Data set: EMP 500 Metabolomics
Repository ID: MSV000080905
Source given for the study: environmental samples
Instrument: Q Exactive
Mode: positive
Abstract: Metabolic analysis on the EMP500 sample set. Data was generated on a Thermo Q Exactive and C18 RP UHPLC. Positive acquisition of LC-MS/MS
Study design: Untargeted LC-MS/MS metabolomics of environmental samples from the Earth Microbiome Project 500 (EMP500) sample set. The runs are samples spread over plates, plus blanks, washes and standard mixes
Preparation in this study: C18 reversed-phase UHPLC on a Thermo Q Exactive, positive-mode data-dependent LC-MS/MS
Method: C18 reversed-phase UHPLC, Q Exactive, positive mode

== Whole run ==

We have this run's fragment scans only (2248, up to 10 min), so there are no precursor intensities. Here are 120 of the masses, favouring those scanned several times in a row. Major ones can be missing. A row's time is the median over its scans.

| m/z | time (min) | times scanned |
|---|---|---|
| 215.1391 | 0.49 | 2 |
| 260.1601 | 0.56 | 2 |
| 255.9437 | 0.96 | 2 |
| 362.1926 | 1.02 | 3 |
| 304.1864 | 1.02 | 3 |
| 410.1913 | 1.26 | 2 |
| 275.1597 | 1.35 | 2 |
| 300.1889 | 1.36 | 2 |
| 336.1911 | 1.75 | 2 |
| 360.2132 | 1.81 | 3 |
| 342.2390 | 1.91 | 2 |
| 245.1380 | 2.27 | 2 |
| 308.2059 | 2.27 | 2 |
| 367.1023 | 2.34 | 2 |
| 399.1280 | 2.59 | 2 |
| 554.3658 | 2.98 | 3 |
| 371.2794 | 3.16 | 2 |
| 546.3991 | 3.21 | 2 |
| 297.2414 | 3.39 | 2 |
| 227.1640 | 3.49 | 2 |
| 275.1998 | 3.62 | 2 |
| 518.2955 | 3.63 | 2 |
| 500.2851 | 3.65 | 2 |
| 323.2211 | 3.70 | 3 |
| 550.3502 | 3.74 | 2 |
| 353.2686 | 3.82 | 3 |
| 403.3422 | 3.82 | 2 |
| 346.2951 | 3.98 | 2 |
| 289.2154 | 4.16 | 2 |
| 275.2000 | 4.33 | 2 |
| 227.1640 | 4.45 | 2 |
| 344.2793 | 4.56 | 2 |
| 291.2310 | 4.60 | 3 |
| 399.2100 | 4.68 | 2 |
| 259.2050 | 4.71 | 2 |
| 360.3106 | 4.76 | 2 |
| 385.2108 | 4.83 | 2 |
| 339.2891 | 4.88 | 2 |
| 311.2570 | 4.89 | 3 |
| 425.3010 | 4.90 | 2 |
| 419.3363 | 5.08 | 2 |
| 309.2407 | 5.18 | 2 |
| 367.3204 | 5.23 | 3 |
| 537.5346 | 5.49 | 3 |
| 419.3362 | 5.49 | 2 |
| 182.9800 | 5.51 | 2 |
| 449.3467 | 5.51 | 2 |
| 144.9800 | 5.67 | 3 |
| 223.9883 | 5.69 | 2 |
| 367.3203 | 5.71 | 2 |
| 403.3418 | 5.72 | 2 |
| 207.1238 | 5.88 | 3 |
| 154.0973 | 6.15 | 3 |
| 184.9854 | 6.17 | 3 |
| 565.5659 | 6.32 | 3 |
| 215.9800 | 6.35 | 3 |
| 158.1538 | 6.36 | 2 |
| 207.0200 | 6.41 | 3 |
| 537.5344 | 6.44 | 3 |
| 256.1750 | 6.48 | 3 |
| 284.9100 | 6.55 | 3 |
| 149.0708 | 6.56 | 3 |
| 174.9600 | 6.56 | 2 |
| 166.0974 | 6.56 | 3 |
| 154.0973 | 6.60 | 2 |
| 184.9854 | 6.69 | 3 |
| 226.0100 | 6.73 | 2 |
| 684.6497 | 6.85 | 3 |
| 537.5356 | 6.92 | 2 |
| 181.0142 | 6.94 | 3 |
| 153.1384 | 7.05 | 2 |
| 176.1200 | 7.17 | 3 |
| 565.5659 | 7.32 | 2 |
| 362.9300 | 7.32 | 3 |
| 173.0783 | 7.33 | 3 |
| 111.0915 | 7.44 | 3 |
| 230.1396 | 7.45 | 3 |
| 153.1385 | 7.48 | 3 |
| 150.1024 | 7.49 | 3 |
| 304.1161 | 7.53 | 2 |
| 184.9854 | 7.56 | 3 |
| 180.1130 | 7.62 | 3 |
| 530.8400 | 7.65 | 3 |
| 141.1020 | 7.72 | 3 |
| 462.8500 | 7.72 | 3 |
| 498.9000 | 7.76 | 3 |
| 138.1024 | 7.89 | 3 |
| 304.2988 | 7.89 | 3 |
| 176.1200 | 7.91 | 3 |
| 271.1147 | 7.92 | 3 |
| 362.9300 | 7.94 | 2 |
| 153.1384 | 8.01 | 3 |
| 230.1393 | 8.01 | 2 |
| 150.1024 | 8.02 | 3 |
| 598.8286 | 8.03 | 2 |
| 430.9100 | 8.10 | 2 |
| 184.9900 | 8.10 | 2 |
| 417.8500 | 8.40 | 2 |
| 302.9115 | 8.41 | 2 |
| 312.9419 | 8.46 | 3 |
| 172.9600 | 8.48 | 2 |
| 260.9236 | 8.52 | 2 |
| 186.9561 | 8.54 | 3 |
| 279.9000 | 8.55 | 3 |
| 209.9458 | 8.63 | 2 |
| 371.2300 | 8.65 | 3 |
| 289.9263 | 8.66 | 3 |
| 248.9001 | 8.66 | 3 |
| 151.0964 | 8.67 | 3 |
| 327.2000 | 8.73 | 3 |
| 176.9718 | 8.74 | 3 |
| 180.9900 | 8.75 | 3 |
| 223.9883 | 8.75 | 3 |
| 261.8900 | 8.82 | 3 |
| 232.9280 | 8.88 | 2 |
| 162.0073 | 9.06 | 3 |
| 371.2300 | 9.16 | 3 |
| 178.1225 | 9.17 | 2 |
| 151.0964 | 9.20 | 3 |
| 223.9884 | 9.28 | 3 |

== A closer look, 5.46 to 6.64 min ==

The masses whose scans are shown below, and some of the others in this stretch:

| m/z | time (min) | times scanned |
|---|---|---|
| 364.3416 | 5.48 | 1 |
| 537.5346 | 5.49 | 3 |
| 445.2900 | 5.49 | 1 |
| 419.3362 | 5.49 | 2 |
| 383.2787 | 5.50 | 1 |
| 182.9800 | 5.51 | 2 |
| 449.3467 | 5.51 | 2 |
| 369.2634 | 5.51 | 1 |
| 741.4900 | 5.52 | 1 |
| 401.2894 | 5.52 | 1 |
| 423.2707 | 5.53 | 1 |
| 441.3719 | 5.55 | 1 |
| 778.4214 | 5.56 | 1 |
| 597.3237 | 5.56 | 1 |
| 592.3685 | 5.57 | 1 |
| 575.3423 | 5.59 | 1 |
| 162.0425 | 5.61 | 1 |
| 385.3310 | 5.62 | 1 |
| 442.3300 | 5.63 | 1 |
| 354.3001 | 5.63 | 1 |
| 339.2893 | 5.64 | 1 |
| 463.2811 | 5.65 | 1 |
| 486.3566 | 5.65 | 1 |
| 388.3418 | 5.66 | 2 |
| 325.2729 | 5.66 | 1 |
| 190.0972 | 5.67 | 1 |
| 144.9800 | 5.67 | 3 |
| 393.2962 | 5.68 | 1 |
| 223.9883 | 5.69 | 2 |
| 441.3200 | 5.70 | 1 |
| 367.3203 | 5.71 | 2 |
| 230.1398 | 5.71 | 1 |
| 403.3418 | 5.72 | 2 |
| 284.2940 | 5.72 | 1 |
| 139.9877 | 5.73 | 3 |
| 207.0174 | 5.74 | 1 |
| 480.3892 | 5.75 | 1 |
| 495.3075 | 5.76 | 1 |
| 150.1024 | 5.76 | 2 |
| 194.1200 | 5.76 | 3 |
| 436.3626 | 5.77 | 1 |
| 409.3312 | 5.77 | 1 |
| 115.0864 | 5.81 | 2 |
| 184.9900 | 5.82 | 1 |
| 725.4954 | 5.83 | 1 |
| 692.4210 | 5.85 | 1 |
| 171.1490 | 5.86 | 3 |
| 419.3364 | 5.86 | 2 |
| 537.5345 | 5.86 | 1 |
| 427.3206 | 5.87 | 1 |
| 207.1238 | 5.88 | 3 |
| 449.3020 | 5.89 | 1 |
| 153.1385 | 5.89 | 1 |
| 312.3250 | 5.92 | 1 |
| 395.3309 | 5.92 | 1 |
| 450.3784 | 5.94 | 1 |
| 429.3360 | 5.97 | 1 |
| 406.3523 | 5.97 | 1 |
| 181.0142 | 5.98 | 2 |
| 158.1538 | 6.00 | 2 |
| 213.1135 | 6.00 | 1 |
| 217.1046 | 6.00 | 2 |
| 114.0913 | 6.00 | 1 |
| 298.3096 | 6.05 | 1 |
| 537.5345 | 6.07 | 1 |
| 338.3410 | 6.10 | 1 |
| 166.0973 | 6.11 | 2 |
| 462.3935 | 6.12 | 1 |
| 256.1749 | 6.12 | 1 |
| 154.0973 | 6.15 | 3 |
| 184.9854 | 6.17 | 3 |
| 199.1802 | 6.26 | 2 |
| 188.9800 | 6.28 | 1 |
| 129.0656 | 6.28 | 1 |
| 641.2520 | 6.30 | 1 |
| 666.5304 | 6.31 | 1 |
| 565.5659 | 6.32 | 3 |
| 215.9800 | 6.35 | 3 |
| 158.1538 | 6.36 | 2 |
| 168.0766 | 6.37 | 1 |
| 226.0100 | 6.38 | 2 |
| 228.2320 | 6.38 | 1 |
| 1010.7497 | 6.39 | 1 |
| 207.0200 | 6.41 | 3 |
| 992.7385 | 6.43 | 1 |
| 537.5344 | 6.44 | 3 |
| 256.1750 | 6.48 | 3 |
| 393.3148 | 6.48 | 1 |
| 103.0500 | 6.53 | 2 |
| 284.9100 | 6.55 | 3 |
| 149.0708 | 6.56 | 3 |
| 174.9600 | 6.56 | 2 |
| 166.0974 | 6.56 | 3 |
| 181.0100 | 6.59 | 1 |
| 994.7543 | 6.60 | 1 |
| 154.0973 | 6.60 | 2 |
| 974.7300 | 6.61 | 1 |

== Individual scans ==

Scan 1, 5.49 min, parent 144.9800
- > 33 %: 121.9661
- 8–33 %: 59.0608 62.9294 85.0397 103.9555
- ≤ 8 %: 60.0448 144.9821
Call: Likely inorganic or metal-containing ion. A better scan would help confirm this. Estimated probability 0.78.

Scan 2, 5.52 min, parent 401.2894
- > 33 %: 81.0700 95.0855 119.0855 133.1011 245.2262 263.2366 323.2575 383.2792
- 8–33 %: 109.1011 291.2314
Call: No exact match. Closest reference: Nephromopsic acid, CCCCCCCCCCCCCC1OC(=O)C(C)C1C(=O)O ([M+CH3OH+H]+ 359.2792), shifted by +42.0106 (+C2H2O). Ion C22H41O6+, neutral C21H36O5. Treat the relationship as a lead only.
Annotated peaks:
- 383.2792: C22H39O5+ (H2O lost)
- 323.2575: C20H35O3+ (C2H6O3 lost)
- 291.2314: C19H31O2+
- 263.2366: C18H31O+
- 133.1011: C10H13+
- 119.0855: C9H11+
- 109.1011: C8H13+
- 95.0855: C7H11+
- 81.0700: C6H9+

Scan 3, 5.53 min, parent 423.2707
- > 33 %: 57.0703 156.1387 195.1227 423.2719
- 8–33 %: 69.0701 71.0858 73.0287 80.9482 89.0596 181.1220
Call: C22H40NaO6+; most likely C22H40O6 as [M+Na]+. No structure assigned. This ion alone may not settle the call. Estimated probability 0.92.
Annotated peaks:
- 423.2719: C22H40NaO6+ (precursor)
- 195.1227: C8H19O5+
- 181.1220: C11H17O2+
- 73.0287: C3H5O2+
- 71.0858: C5H11+
- 69.0701: C5H9+
- 57.0703: C4H9+

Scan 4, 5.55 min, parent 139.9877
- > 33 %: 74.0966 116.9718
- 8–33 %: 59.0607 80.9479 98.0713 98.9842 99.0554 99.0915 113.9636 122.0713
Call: Probably not a sample metabolite as such: nickel adduct ion, NiC4H6N2+. Estimated probability 0.60.

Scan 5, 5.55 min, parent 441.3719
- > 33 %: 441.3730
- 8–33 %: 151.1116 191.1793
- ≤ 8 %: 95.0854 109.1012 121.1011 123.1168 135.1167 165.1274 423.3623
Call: C30H49O2+; most likely C30H48O2 as [M+H]+. No structure assigned. Estimated probability 0.89. Likely class: Prenol lipids. A better scan would help confirm this.
Annotated peaks:
- 441.3730: C30H49O2+ (precursor)
- 423.3623: C30H47O+ (H2O lost)
- 191.1793: C14H23+
- 165.1274: C11H17O+
- 151.1116: C10H15O+
- 135.1167: C10H15+
- 123.1168: C9H15+
- 121.1011: C9H13+
- 109.1012: C8H13+
- 95.0854: C7H11+

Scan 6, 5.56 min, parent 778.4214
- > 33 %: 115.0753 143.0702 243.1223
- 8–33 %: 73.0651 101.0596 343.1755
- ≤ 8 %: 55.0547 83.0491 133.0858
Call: Small ions: 83.0491 C5H7O+, 73.0651 C4H9O+, 55.0547 C4H7+.

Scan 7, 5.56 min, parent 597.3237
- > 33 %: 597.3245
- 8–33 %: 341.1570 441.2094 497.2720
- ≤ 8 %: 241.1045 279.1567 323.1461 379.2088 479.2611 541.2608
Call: Ion formula probably C29H50NaO11+. Estimated probability 0.51.
Annotated peaks:
- 597.3245: C29H50NaO11+ (precursor)
- 541.2608: C25H42NaO11+ (C4H8 lost)
- 479.2611: C24H40NaO8+
- 379.2088: C19H32NaO6+
- 341.1570: C15H26NaO7+
- 323.1461: C15H24NaO6+
- 279.1567: C14H24NaO4+
- 241.1045: C10H18NaO5+

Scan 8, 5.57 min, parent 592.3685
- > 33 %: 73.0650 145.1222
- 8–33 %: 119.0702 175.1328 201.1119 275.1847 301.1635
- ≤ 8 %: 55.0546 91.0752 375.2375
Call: Ion formula probably C29H54NO11+. Estimated probability 0.51.
Annotated peaks:
- 375.2375: C19H35O7+
- 301.1635: C15H25O6+
- 275.1847: C14H27O5+
- 201.1119: C10H17O4+
- 175.1328: C9H19O3+
- 145.1222: C8H17O2+
- 119.0702: C5H11O3+
- 91.0752: C4H11O2+
- 73.0650: C4H9O+
- 55.0546: C4H7+

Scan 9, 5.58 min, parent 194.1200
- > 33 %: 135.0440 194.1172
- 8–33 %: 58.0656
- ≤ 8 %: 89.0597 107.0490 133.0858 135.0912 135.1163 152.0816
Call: C11H16NO2+; most likely C11H15NO2 as [M+H]+. No structure assigned. Estimated probability 0.89.
Annotated peaks:
- 194.1172: C11H16NO2+ (precursor)
- 135.0440: C8H7O2+ (C3H9N lost)
- 107.0490: C7H7O+ (C4H9NO lost)
- 58.0656: C3H8N+

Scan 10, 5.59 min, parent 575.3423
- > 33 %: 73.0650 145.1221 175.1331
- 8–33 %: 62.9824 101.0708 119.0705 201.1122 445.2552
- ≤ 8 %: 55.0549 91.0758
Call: Small ions: 119.0705 C5H11O3+, 101.0708 C4H9N2O+, 91.0758 C4H11O2+, 73.0650 C4H9O+, 55.0549 C4H7+.

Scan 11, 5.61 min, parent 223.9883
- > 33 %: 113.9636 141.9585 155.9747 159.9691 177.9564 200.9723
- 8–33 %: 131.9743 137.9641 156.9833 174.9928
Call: Likely inorganic or metal-containing ion. Estimated probability 0.80.

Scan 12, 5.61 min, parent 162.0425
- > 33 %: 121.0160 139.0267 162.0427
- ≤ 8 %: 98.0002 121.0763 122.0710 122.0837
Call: Probably not a sample metabolite as such: calcium adduct ion, CaC2H10N4O2+. Estimated probability 0.67.

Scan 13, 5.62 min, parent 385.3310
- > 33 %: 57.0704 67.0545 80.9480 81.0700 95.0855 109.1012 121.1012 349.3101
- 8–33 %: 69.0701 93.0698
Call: Ion formula probably C23H45O4+. Estimated probability 0.77.
Annotated peaks:
- 349.3101: C23H41O2+ (2 H2O lost)
- 121.1012: C9H13+
- 109.1012: C8H13+
- 95.0855: C7H11+
- 93.0698: C7H9+
- 81.0700: C6H9+
- 69.0701: C5H9+
- 67.0545: C5H7+
- 57.0704: C4H9+

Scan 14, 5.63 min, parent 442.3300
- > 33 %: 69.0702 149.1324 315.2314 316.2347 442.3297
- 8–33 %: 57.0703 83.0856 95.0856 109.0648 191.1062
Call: Ion formula probably C28H44NO3+. Estimated probability 0.57.
Annotated peaks:
- 442.3297: C28H44NO3+ (precursor)
- 315.2314: C21H31O2+
- 191.1062: C12H15O2+
- 149.1324: C11H17+
- 109.0648: C7H9O+
- 95.0856: C7H11+
- 83.0856: C6H11+
- 69.0702: C5H9+
- 57.0703: C4H9+

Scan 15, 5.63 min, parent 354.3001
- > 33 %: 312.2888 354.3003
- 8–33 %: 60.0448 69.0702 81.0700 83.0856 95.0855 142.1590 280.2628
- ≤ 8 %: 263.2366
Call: Composition C21H40NO3+; not identified further. Estimated probability 0.98.
Annotated peaks:
- 354.3003: C21H40NO3+ (precursor)
- 312.2888: C19H38NO2+ (C2H2O lost)
- 280.2628: C18H34NO+ (C3H6O2 lost)
- 263.2366: C18H31O+ (C3H9NO2 lost)
- 142.1590: C9H20N+
- 95.0855: C7H11+
- 83.0856: C6H11+
- 81.0700: C6H9+
- 69.0702: C5H9+
- 60.0448: C2H6NO+

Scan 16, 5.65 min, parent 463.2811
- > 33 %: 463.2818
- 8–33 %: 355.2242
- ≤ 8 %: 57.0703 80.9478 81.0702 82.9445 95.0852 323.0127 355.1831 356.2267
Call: C28H40NaO4+; most likely C28H40O4 as [M+Na]+. No structure assigned. Estimated probability 0.72.
Annotated peaks:
- 463.2818: C28H40NaO4+ (precursor)
- 355.2242: C21H32NaO3+
- 95.0852: C7H11+
- 57.0703: C4H9+
Candidates for C28H40O4 [M+Na]+, with the chance of each:
- Jiangxienone, CC(C)C(C)C=CC(C)C1CCC2C(=CC(=O)OC3(C)CCC=CC3=O)C(=O)CCC21C 48%
- not listed 52%

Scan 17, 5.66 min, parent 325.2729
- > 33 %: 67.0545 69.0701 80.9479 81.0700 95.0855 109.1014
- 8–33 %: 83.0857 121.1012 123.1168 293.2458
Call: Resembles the [M+H]+ spectrum of FA 18:3 ethyl ester (m/z 307.2632); the precursor differs by +H2O. Ion formula C20H37O3+. Most simply water added: a hydrated form, or a less dehydrated ion of the same compound, position undetermined. The link is tentative.
Annotated peaks:
- 123.1168: C9H15+
- 121.1012: C9H13+
- 109.1014: C8H13+
- 95.0855: C7H11+
- 83.0857: C6H11+
- 81.0700: C6H9+
- 69.0701: C5H9+
- 67.0545: C5H7+

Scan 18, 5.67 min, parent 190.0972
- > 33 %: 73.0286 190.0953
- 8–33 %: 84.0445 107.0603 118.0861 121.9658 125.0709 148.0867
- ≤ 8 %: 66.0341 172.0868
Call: Losses from the precursor: H2O to 172.0868, C2H2O to 148.0867. Small ions: 148.0867 C8H10N3+, 107.0603 C6H7N2+, 84.0445 C4H6NO+, 66.0341 C4H4N+.

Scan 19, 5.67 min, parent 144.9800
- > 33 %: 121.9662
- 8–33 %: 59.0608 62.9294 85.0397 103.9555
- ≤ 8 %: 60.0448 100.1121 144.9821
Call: Likely inorganic or metal-containing ion. A better scan would help confirm this. Estimated probability 0.78.

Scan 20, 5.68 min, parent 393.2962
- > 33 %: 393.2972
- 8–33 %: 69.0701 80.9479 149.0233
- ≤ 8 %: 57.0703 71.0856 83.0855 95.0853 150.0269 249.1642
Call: C22H42NaO4+; most likely C22H42O4 as [M+Na]+. No structure assigned. This ion alone may not settle the call. Estimated probability 0.73.
Annotated peaks:
- 393.2972: C22H42NaO4+ (precursor)
- 95.0853: C7H11+
- 83.0855: C6H11+
- 71.0856: C5H11+
- 69.0701: C5H9+
- 57.0703: C4H9+

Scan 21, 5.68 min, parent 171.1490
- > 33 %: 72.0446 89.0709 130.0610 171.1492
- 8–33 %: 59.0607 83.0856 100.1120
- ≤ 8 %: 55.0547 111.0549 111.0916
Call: C9H19N2O+; most likely C9H18N2O as [M+H]+. No structure assigned. Estimated probability 0.90.
Annotated peaks:
- 171.1492: C9H19N2O+ (precursor)
- 100.1120: C6H14N+ (C3H5NO lost)
- 89.0709: C3H9N2O+ (C6H10 lost)
- 83.0856: C6H11+ (C3H8N2O lost)
- 72.0446: C3H6NO+ (C6H13N lost)
- 59.0607: C2H7N2+
- 55.0547: C4H7+
Candidates for C9H18N2O [M+H]+, with the chance of each:
- 3-amino-N-cyclohexylpropanamide, NCCC(=O)NC1CCCCC1 21%
- 3-amino-N-(1-methylcyclopentyl)propanamide, CC1(NC(=O)CCN)CCCC1 5%
- 2-amino-N-cyclohexylpropanamide, CC(N)C(=O)NC1CCCCC1 3%
- 3-Cyclohexyl-1,1-dimethylurea, CN(C)C(=O)NC1CCCCC1 3%
- not listed 68%

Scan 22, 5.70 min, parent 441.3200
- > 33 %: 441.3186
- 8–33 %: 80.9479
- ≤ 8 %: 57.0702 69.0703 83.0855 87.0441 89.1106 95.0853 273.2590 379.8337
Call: Ion formula probably C23H46NaO6+. This ion alone may not settle the call.

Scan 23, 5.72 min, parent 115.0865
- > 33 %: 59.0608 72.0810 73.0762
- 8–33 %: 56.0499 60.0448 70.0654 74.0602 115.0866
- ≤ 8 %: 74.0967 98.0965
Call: C5H11N2O+; most likely C5H10N2O as [M+H]+. No structure assigned. Estimated probability 0.90.
Annotated peaks:
- 115.0866: C5H11N2O+ (precursor)
- 74.0602: C3H8NO+ (C2H3N lost)
- 73.0762: C3H9N2+ (C2H2O lost)
- 72.0810: C4H10N+ (HNCO lost)
- 70.0654: C4H8N+ (CH3NO lost)
- 60.0448: C2H6NO+ (C3H5N lost)
- 59.0608: C2H7N2+ (C3H4O lost)
- 56.0499: C3H6N+ (C2H5NO lost)
Candidates for C5H10N2O [M+H]+, with the chance of each:
- N-(1-aminopropylidene)acetamide, CCC(N)=NC(C)=O 6%
- N-ethanimidoyl-N-methylacetamide, CC(=N)N(C)C(C)=O 5%
- not listed 89%

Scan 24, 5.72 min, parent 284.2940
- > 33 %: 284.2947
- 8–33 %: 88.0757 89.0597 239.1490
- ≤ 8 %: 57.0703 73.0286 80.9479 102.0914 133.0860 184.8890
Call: Ion formula probably C18H38NO+.

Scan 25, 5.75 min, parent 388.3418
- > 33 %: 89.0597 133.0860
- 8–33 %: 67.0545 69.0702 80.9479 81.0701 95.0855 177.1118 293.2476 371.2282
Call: Comes out with scan 20, and the two masses fit one molecule, C22H42O4, as [M+Na]+ there and [M+NH4]+ here. The ion is then C22H46NO4+.
Annotated peaks:
- 293.2476: C19H33O2+
- 95.0855: C7H11+
- 81.0701: C6H9+
- 69.0702: C5H9+
- 67.0545: C5H7+

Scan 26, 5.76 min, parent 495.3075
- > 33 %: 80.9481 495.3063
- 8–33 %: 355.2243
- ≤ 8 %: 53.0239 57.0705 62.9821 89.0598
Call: Ion formula probably C29H44NaO5+. This ion alone may not settle the call.

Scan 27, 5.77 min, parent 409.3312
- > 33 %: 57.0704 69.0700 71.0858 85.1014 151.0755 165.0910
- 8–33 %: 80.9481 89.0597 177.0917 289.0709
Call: Ion formula probably C25H45O4+. Estimated probability 0.68.
Annotated peaks:
- 177.0917: C11H13O2+
- 165.0910: C10H13O2+
- 151.0755: C9H11O2+
- 85.1014: C6H13+
- 71.0858: C5H11+
- 69.0700: C5H9+
- 57.0704: C4H9+

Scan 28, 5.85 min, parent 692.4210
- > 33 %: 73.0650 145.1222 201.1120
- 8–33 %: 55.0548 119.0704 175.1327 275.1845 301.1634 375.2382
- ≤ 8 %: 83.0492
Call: Ranked ion formulas (unconfirmed): C34H62NO13+ 0.59. Top candidate: [M+NH4]+ of C34H58O13. If C34H62NO13+: fragments: 375.2382 C19H35O7+, 301.1634 C15H25O6+, 275.1845 C14H27O5+, 201.1120 C10H17O4+, 175.1327 C9H19O3+, 145.1222 C8H17O2+, 119.0704 C5H11O3+, 83.0492 C5H7O+, 73.0650 C4H9O+, 55.0548 C4H7+.

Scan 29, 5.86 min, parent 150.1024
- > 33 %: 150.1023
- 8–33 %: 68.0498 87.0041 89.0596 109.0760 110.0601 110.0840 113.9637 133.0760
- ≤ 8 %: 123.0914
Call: Composition C8H12N3+; not identified further. Estimated probability 0.98.
Annotated peaks:
- 150.1023: C8H12N3+ (precursor)
- 133.0760: C8H9N2+ (NH3 lost)
- 123.0914: C7H11N2+ (HCN lost)
- 109.0760: C6H9N2+ (C2H3N lost)
- 68.0498: C4H6N+ (C4H6N2 lost)

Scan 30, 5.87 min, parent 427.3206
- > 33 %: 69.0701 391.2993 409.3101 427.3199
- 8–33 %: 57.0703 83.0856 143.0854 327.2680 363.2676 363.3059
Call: Composition C28H43O3+; not identified further. Estimated probability 0.96. Likely class: Steroids and steroid derivatives.
Annotated peaks:
- 427.3199: C28H43O3+ (precursor)
- 409.3101: C28H41O2+ (H2O lost)
- 391.2993: C28H39O+ (2 H2O lost)
- 363.3059: C27H39+ (CH2O2 + H2O lost)
- 363.2676: C26H35O+
- 327.2680: C23H35O+
- 143.0854: C11H11+
- 83.0856: C6H11+
- 69.0701: C5H9+
- 57.0703: C4H9+

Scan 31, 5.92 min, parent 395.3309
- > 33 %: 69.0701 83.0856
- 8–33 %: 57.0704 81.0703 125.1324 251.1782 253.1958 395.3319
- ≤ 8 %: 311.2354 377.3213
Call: Composition C28H43O+; not identified further. Estimated probability 1.00. Likely class: Steroids and steroid derivatives.
Annotated peaks:
- 395.3319: C28H43O+ (precursor)
- 377.3213: C28H41+ (H2O lost)
- 311.2354: C22H31O+ (C6H12 lost)
- 253.1958: C19H25+
- 251.1782: C19H23+
- 125.1324: C9H17+
- 83.0856: C6H11+
- 81.0703: C6H9+
- 69.0701: C5H9+
- 57.0704: C4H9+

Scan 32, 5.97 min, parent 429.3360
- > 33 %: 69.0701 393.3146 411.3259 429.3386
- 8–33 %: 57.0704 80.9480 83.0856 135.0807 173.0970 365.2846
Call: Composition C28H45O3+; not identified further. Estimated probability 1.00.
Annotated peaks:
- 429.3386: C28H45O3+ (precursor)
- 411.3259: C28H43O2+ (H2O lost)
- 393.3146: C28H41O+ (2 H2O lost)
- 365.2846: C26H37O+
- 173.0970: C12H13O+
- 135.0807: C9H11O+
- 83.0856: C6H11+
- 69.0701: C5H9+
- 57.0704: C4H9+

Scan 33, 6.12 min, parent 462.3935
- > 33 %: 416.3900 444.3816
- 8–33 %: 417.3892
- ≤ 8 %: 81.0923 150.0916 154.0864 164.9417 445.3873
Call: Tentatively CCCCCCCCCCCCCCCCCCCCNC(Cc1ccc(O)cc1)C(=O)O or a related isomer (C29H51NO3, [M+H]+). Estimated probability 0.59.
Annotated peaks:
- 444.3816: C29H50NO2+ (H2O lost)
- 416.3900: C28H50NO+ (CH2O2 lost)
- 154.0864: C8H12NO2+
- 150.0916: C9H12NO+

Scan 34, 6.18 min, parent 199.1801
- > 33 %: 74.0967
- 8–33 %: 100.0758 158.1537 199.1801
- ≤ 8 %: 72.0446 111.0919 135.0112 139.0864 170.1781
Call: C11H23N2O+; most likely C11H22N2O as [M+H]+. No structure assigned. Estimated probability 0.85.
Annotated peaks:
- 199.1801: C11H23N2O+ (precursor)
- 158.1537: C9H20NO+ (C2H3N lost)
- 111.0919: C6H11N2+ (C5H12O lost)
- 100.0758: C5H10NO+ (C6H13N lost)
- 74.0967: C4H12N+
- 72.0446: C3H6NO+
Candidates for C11H22N2O [M+H]+, with the chance of each:
- 3-cyclohexyl-1,1-diethylurea, CCN(CC)C(=O)NC1CCCCC1 36%
- not listed 64%

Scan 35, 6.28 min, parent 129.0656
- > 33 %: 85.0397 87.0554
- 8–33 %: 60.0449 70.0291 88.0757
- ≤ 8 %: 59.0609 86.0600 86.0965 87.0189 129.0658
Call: Composition C5H9N2O2+; not identified further. Estimated probability 1.00.
Annotated peaks:
- 129.0658: C5H9N2O2+ (precursor)
- 87.0554: C3H7N2O+ (C2H2O lost)
- 87.0189: C2H3N2O2+ (C3H6 lost)
- 85.0397: C3H5N2O+ (C2H4O lost)
- 70.0291: C3H4NO+ (C2H5NO lost)
- 60.0449: C2H6NO+ (C3H3NO lost)

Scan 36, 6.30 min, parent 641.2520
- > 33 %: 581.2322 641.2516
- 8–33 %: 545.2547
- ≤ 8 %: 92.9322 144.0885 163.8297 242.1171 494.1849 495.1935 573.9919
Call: Losses from the precursor: C2H4O2 to 581.2322, C6H10O4 to 495.1935.

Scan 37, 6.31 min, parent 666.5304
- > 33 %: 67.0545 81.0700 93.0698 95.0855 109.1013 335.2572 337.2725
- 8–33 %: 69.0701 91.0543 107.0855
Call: Ranked ion formulas (unconfirmed): C39H72NO7+ 0.80. If C39H72NO7+: peaks explained: 337.2725 C21H37O3+, 335.2572 C21H35O3+, 109.1013 C8H13+, 107.0855 C8H11+, 95.0855 C7H11+, 93.0698 C7H9+, 91.0543 C7H7+, 81.0700 C6H9+, 69.0701 C5H9+, 67.0545 C5H7+.

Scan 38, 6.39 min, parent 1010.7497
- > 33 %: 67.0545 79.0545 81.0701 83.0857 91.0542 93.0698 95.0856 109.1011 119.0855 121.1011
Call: Ion formula probably C57H104NO13+. This ion alone may not settle the call. Estimated probability 0.73.
Annotated peaks:
- 121.1011: C9H13+
- 119.0855: C9H11+
- 109.1011: C8H13+
- 95.0856: C7H11+
- 93.0698: C7H9+
- 91.0542: C7H7+
- 83.0857: C6H11+
- 81.0701: C6H9+
- 79.0545: C6H7+
- 67.0545: C5H7+

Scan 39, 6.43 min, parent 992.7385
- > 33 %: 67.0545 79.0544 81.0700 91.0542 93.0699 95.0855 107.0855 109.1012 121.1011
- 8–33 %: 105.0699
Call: Ion formula probably C57H102NO12+.
Annotated peaks:
- 121.1011: C9H13+
- 109.1012: C8H13+
- 107.0855: C8H11+
- 105.0699: C8H9+
- 95.0855: C7H11+
- 93.0699: C7H9+
- 91.0542: C7H7+
- 81.0700: C6H9+
- 79.0544: C6H7+
- 67.0545: C5H7+

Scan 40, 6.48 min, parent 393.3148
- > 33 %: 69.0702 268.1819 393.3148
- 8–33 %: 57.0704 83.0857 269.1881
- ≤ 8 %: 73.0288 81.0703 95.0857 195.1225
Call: Composition C28H41O+; not identified further. Estimated probability 0.91.
Annotated peaks:
- 393.3148: C28H41O+ (precursor)
- 268.1819: C19H24O+•
- 95.0857: C7H11+
- 83.0857: C6H11+
- 81.0703: C6H9+
- 69.0702: C5H9+
- 57.0704: C4H9+
Candidates for C28H40O [M+H]+, with the chance of each:
- CC(C)C(C)C=CC(C)C1CC=C2C3=C(CCC21C)C1(C)CCC(=O)C=C1CC3 (in silico) 10%
- not listed 90%

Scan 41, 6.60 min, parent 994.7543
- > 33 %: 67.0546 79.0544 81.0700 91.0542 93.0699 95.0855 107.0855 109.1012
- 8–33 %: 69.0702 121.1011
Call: Small ions: 121.1011 C9H13+, 109.1012 C8H13+, 107.0855 C8H11+, 95.0855 C7H11+, 93.0699 C7H9+, 91.0542 C7H7+, 81.0700 C6H9+, 79.0544 C6H7+, 69.0702 C5H9+, 67.0546 C5H7+.

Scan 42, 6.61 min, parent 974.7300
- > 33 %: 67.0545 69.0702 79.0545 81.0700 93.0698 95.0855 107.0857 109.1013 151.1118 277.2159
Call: Ion formula probably C57H100NO11+. This ion alone may not settle the call. Estimated probability 0.52.
Annotated peaks:
- 277.2159: C18H29O2+
- 151.1118: C10H15O+
- 109.1013: C8H13+
- 107.0857: C8H11+
- 95.0855: C7H11+
- 93.0698: C7H9+
- 81.0700: C6H9+
- 79.0545: C6H7+
- 69.0702: C5H9+
- 67.0545: C5H7+

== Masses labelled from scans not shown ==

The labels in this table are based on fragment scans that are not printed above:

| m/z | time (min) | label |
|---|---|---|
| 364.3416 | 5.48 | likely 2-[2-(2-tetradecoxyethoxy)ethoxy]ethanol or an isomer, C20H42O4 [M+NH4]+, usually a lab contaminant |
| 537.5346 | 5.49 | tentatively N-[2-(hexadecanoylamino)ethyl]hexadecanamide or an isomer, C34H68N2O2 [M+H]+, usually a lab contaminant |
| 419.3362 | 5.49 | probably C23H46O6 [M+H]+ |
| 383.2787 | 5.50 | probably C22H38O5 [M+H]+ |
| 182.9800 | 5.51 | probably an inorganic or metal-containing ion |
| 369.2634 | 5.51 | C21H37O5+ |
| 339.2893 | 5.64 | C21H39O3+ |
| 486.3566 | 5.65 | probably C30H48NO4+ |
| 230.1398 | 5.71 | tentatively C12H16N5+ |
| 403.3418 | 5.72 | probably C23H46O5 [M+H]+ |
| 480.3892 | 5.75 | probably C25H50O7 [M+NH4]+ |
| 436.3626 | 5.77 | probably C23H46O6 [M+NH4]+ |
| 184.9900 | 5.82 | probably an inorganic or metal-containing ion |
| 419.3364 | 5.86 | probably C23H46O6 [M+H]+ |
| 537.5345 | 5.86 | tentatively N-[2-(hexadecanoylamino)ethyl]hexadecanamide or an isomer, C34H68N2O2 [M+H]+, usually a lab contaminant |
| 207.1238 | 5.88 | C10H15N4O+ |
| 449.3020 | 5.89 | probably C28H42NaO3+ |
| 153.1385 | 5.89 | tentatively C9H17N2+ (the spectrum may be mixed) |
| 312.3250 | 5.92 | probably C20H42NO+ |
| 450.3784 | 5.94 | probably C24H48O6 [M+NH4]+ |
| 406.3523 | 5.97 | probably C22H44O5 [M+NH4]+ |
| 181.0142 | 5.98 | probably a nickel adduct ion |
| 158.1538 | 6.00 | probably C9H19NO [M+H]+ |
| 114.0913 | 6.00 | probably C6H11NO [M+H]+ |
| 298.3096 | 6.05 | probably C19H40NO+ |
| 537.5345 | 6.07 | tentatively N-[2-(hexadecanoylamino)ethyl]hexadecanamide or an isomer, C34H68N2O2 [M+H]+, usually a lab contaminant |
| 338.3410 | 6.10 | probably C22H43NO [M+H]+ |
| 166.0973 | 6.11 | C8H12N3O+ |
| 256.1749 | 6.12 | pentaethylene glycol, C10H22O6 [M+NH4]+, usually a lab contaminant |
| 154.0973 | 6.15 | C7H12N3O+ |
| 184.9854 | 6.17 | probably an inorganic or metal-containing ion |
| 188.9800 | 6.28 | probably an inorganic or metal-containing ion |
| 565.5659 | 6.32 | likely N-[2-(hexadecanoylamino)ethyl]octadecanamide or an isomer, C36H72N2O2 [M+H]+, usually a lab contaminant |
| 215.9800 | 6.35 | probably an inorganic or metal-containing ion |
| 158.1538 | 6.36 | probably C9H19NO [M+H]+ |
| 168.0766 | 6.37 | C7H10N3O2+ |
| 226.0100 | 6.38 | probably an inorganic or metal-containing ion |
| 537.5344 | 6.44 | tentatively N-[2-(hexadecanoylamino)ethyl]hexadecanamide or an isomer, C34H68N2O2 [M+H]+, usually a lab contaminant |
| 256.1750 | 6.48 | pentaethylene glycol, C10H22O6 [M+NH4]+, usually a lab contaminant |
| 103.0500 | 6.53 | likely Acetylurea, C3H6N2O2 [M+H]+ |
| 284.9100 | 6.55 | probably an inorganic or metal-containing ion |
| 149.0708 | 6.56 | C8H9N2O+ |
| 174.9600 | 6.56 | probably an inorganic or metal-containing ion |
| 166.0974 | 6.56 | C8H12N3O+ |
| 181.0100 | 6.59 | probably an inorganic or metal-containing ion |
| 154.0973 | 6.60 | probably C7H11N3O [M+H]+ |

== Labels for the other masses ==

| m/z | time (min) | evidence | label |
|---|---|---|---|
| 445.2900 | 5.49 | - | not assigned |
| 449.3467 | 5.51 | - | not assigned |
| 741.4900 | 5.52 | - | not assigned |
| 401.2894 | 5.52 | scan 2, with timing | probably [M+H]+ of the molecule that gives 423.2707 (C22H40O6) |
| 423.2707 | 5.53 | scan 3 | probably C22H40O6 [M+Na]+ |
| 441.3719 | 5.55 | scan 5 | probably C30H48O2 [M+H]+ |
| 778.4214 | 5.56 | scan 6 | not assigned |
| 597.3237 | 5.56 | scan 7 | tentatively C29H50NaO11+ |
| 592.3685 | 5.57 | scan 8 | tentatively C29H54NO11+ |
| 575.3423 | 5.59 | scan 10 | not assigned |
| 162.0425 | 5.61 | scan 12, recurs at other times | probably a calcium adduct ion (perhaps background, or a peak's tail) |
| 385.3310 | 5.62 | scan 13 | tentatively C23H45O4+ |
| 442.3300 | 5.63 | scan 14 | tentatively C28H44NO3+ |
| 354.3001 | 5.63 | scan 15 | C21H40NO3+ |
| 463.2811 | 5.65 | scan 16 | probably C28H40O4 [M+Na]+ |
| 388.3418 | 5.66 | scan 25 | probably C22H42O4 [M+NH4]+ |
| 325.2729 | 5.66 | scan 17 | C20H37O3+ |
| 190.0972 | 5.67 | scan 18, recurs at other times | not assigned (perhaps background, or a peak's tail) |
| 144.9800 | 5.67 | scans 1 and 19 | probably an inorganic or metal-containing ion |
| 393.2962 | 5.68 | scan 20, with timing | probably [M+Na]+ of the molecule that gives 388.3418 (C22H42O4) |
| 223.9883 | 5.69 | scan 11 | probably an inorganic or metal-containing ion |
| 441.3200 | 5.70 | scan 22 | tentatively C23H46NaO6+ |
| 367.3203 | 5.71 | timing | probably [M+H-2H2O]+ of the molecule that gives 403.3418 (C23H46O5) |
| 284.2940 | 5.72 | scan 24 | tentatively C18H38NO+ |
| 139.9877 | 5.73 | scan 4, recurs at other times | probably a nickel adduct ion (perhaps background, or a peak's tail) |
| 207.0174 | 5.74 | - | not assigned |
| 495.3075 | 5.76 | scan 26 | tentatively C29H44NaO5+ |
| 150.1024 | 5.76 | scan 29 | C8H12N3+ |
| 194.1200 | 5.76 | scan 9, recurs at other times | probably C11H15NO2 [M+H]+ (perhaps background, or a peak's tail) |
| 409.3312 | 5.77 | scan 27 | tentatively C25H45O4+ |
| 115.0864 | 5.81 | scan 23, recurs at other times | probably C5H10N2O [M+H]+ (perhaps background, or a peak's tail) |
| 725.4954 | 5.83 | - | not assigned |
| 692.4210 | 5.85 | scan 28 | not assigned |
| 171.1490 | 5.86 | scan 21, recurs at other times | probably C9H18N2O [M+H]+ (perhaps background, or a peak's tail) |
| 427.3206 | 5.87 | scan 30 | C28H43O3+ |
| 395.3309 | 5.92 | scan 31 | C28H43O+ |
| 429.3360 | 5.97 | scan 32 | C28H45O3+ |
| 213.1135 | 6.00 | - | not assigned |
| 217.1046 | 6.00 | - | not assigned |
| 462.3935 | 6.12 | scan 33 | tentatively CCCCCCCCCCCCCCCCCCCCNC(Cc1ccc(O)cc1)C(=O)O or an isomer, C29H51NO3 [M+H]+ |
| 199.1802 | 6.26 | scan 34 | probably C11H22N2O [M+H]+ |
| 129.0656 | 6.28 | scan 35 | C5H9N2O2+ |
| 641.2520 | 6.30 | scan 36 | not assigned |
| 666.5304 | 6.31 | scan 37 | not assigned |
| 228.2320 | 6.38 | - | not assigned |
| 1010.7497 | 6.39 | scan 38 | tentatively C57H104NO13+ |
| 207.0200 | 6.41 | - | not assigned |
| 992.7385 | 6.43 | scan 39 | tentatively C57H102NO12+ |
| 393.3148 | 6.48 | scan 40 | C28H41O+ |
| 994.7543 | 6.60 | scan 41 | not assigned |
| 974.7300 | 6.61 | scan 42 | tentatively C57H100NO11+ |

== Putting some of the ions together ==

- At 5.53 min, 2 masses probably come from one molecule, C22H40O6: 423.2707 [M+Na]+ and 401.2894 [M+H]+.
- At 5.66 min, 2 masses probably come from one molecule, C22H42O4: 388.3418 [M+NH4]+ and 393.2962 [M+Na]+.
- At 5.72 min, 2 masses probably come from one molecule, C23H46O5: 403.3418 [M+H]+ and 367.3203 [M+H-2H2O]+.